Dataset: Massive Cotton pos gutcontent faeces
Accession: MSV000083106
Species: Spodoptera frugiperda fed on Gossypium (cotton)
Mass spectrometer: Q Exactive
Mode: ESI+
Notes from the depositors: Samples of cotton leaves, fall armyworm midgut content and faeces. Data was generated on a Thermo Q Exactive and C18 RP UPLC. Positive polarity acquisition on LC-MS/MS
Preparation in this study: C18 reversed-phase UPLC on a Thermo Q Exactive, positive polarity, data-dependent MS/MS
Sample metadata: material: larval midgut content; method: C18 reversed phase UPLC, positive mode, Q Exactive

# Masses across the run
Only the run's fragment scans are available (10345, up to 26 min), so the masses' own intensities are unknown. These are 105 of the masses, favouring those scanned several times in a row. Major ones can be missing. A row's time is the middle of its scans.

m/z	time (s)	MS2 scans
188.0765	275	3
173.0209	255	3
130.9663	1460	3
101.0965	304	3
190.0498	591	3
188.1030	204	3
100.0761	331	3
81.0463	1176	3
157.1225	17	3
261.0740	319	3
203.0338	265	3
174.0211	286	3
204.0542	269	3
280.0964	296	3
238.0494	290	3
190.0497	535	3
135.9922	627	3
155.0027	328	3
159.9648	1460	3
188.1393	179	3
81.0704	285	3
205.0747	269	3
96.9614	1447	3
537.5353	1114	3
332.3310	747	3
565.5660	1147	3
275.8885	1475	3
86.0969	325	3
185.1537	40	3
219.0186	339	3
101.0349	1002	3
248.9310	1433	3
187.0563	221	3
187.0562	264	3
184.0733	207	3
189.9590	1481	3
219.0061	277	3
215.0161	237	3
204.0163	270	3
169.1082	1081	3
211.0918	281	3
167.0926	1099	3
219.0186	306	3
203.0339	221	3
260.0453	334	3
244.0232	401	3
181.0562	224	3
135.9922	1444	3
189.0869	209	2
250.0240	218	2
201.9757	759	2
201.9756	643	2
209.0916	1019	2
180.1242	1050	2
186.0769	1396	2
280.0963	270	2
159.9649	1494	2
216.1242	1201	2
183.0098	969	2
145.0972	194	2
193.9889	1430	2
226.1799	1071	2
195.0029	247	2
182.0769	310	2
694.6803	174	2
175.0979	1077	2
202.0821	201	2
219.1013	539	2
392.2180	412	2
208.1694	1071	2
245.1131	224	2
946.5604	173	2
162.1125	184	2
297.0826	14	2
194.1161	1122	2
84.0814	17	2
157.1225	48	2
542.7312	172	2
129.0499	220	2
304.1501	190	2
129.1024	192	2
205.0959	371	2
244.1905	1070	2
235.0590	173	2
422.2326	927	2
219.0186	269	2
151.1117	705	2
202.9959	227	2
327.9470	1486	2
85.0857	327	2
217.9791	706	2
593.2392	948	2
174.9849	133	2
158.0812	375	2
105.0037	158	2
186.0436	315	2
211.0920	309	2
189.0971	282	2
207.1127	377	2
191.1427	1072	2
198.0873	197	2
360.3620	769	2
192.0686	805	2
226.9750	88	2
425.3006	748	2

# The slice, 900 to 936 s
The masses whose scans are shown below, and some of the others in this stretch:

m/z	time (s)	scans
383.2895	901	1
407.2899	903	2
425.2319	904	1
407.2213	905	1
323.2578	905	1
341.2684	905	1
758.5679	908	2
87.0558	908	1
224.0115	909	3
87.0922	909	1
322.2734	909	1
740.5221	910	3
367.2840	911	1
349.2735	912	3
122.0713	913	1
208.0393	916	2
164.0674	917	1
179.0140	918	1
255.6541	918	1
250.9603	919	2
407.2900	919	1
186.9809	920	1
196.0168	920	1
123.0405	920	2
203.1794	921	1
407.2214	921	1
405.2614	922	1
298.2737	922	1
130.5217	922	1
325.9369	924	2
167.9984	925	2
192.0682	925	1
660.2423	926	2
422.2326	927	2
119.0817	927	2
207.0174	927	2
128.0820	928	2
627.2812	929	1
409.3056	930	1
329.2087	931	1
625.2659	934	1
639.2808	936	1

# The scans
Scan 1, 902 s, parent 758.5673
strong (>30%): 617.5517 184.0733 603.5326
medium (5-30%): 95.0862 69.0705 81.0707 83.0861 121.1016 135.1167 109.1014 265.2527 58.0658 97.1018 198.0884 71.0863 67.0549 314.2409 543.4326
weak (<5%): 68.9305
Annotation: The ion is C42H81NO8P+. Class: Glycerophospholipids.
Peaks: m/z 617.5517 C40H73O4+; m/z 265.2527 C18H33O+; m/z 184.0733 C5H15NO4P+; m/z 135.1167 C10H15+; m/z 121.1016 C9H13+; m/z 109.1014 C8H13+; m/z 97.1018 C7H13+; m/z 95.0862 C7H11+; m/z 83.0861 C6H11+; m/z 81.0707 C6H9+; m/z 71.0863 C5H11+; m/z 69.0705 C5H9+; m/z 67.0549 C5H7+; m/z 58.0658 C3H8N+

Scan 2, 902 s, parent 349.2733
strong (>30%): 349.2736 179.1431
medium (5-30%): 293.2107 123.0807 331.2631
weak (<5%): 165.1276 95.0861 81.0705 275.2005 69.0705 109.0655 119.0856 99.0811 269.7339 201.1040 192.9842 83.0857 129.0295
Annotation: The ion is C22H37O3+.
Peaks: m/z 349.2736 precursor; m/z 331.2631 C22H35O2+ loss of H2O; m/z 275.2005 C18H27O2+ loss of C4H10O; m/z 179.1431 C12H19O+; m/z 165.1276 C11H17O+; m/z 123.0807 C8H11O+; m/z 95.0861 C7H11+; m/z 81.0705 C6H9+

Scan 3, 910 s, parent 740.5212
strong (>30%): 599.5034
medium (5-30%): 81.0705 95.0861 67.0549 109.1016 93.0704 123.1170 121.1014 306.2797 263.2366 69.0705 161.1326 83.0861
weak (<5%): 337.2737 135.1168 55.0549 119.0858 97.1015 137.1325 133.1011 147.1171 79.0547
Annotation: Level 3: PE 36:4 | C41H74NO8P | [M+H]+. Sum composition; the individual chains are not resolved.
Peaks: m/z 599.5034 C39H67O4+; m/z 337.2737 C21H37O3+; m/z 306.2797 C20H36NO+; m/z 161.1326 C12H17+; m/z 123.1170 C9H15+; m/z 121.1014 C9H13+; m/z 109.1016 C8H13+; m/z 95.0861 C7H11+; m/z 93.0704 C7H9+; m/z 83.0861 C6H11+; m/z 81.0705 C6H9+; m/z 69.0705 C5H9+; m/z 67.0549 C5H7+

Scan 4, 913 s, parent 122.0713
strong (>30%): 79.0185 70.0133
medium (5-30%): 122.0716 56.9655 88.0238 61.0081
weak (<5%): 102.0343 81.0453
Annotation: Tentative composition C6H8N3+. Possibly formed in the source. Some main peaks are unassigned, so the spectrum may be mixed.

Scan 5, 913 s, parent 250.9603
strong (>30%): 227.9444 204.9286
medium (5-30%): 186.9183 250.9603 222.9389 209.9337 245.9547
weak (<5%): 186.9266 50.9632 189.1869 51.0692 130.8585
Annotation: Likely inorganic or metal-containing ion.

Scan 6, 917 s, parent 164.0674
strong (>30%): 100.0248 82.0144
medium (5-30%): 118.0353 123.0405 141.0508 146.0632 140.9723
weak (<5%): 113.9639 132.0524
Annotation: Likely magnesium adduct ion: MgC6H10N3O+.

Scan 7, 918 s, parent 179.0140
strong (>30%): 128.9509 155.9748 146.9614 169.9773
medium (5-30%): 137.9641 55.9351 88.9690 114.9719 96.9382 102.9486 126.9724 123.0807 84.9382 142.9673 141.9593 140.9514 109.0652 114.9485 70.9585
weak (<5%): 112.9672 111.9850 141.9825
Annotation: Likely inorganic or metal-containing ion.

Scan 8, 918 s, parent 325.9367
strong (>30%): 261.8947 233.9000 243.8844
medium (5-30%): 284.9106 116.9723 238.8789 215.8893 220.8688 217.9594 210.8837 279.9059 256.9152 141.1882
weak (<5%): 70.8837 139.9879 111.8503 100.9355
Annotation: Likely inorganic or metal-containing ion.

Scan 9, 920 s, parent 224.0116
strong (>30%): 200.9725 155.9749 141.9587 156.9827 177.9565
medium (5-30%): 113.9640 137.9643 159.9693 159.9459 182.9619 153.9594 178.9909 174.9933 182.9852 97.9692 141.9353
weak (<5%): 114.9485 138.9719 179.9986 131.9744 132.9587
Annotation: Likely inorganic or metal-containing ion.

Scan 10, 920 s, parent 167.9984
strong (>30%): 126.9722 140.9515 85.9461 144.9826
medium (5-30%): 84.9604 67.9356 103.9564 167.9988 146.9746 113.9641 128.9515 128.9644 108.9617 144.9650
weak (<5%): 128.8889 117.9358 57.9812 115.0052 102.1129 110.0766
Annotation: Likely inorganic or metal-containing ion.

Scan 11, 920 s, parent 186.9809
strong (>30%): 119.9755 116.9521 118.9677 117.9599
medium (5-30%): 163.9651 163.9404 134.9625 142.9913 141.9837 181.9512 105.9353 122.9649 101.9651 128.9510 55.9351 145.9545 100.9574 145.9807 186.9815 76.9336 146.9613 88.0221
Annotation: Likely inorganic or metal-containing ion.

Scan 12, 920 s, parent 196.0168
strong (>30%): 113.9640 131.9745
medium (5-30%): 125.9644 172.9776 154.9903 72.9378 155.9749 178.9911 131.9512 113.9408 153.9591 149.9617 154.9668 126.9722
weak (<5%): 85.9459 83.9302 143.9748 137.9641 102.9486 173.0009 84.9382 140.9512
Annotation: Likely inorganic or metal-containing ion.

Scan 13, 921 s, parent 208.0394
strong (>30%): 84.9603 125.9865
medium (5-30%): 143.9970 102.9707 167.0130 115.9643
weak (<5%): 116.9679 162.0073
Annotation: Likely calcium adduct ion: CaC7H10N3O2+.

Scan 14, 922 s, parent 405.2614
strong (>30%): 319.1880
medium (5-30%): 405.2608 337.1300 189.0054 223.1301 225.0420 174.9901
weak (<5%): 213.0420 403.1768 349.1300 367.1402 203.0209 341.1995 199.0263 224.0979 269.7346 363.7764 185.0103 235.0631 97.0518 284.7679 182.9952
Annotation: Likely formula C22H38O5 ([M+Na]+, ion C22H38NaO5+).
Peaks: m/z 405.2608 precursor; m/z 319.1880 C17H28NaO4+ loss of C5H10O

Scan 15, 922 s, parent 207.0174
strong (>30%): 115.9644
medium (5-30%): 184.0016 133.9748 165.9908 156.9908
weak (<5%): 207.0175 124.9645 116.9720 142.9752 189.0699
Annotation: Likely inorganic or metal-containing ion.

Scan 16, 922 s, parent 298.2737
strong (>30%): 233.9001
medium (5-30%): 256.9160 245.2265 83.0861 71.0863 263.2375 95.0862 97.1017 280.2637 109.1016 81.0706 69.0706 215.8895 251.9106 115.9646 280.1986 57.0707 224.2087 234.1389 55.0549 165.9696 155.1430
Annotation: The ion is C18H36NO2+.
Peaks: m/z 280.2637 C18H34NO+ loss of H2O; m/z 263.2375 C18H31O+ loss of H2O + NH3; m/z 245.2265 C18H29+ loss of 2 H2O + NH3; m/z 155.1430 C10H19O+; m/z 109.1016 C8H13+; m/z 97.1017 C7H13+; m/z 95.0862 C7H11+; m/z 83.0861 C6H11+; m/z 81.0706 C6H9+; m/z 71.0863 C5H11+; m/z 69.0706 C5H9+; m/z 57.0707 C4H9+; m/z 55.0549 C4H7+

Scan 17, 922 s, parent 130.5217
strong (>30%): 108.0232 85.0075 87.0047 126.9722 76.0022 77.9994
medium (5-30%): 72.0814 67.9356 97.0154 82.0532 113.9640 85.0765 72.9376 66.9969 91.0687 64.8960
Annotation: Unassigned.

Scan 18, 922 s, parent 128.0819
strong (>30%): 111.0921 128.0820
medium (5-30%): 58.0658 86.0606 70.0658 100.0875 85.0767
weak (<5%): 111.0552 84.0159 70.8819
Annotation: Tentative composition C5H10N3O+.

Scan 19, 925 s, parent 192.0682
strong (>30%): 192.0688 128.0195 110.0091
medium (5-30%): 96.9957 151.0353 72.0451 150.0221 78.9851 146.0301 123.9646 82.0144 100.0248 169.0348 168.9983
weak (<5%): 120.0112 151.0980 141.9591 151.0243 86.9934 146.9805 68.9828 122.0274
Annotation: Neutral losses: C3H6 to 150.0221. Low-mass fragments fit 72.0451 C3H6NO+.

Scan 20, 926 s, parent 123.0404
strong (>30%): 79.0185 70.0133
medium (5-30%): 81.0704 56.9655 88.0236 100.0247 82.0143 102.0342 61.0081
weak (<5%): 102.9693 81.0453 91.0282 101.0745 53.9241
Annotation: Likely magnesium adduct ion: MgC4H7N2O+.

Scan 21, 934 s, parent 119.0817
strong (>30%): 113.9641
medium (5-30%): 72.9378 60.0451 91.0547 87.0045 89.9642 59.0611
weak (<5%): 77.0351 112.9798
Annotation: Tentative composition C4H11N2O2+. Another ion of the same compound would help confirm this. Some main peaks are unassigned, so the spectrum may be mixed.

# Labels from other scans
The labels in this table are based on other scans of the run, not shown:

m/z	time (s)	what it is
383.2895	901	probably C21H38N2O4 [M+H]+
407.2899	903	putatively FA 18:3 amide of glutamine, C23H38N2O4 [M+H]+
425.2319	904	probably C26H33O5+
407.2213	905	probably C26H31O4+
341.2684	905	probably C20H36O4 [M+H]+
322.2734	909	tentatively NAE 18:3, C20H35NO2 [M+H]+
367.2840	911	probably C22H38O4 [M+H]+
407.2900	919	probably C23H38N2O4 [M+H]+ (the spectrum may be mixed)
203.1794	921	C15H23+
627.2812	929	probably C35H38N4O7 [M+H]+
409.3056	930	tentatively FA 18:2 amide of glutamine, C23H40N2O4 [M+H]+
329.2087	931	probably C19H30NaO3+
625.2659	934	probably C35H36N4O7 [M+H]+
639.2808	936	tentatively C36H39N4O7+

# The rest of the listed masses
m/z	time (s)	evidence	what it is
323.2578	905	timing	probably [M+H-H2O]+ of the molecule that gives 341.2684 (C20H36O4)
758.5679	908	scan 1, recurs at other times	C42H81NO8P+ (perhaps background, or a peak's tail)
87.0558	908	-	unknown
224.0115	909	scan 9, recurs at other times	probably an inorganic or metal-containing ion (perhaps background, or a peak's tail)
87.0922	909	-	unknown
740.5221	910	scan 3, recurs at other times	PE 36:4, C41H74NO8P [M+H]+ (perhaps background, or a peak's tail)
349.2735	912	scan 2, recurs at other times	C22H37O3+ (perhaps background, or a peak's tail)
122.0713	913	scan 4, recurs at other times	tentatively C6H8N3+ (the spectrum may be mixed) (perhaps background, or a peak's tail)
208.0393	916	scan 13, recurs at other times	probably a calcium adduct ion (perhaps background, or a peak's tail)
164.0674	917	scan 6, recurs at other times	probably a magnesium adduct ion (perhaps background, or a peak's tail)
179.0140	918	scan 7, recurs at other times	probably an inorganic or metal-containing ion (perhaps background, or a peak's tail)
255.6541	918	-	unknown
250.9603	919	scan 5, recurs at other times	probably an inorganic or metal-containing ion (perhaps background, or a peak's tail)
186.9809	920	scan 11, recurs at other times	probably an inorganic or metal-containing ion (perhaps background, or a peak's tail)
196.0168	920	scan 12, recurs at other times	probably an inorganic or metal-containing ion (perhaps background, or a peak's tail)
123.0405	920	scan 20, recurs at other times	probably a magnesium adduct ion (perhaps background, or a peak's tail)
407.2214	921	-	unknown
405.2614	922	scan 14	probably C22H38O5 [M+Na]+
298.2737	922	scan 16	C18H36NO2+
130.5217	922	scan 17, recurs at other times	unknown (perhaps background, or a peak's tail)
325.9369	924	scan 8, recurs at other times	probably an inorganic or metal-containing ion (perhaps background, or a peak's tail)
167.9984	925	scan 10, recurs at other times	probably an inorganic or metal-containing ion (perhaps background, or a peak's tail)
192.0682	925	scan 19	unknown
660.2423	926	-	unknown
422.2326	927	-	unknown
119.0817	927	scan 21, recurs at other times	tentatively C4H11N2O2+ (the spectrum may be mixed) (perhaps background, or a peak's tail)
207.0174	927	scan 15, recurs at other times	probably an inorganic or metal-containing ion (perhaps background, or a peak's tail)
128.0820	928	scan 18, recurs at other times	tentatively C5H10N3O+ (perhaps background, or a peak's tail)

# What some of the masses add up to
- At 905 s, 2 masses probably come from one molecule, C20H36O4: 341.2684 [M+H]+ and 323.2578 [M+H-H2O]+.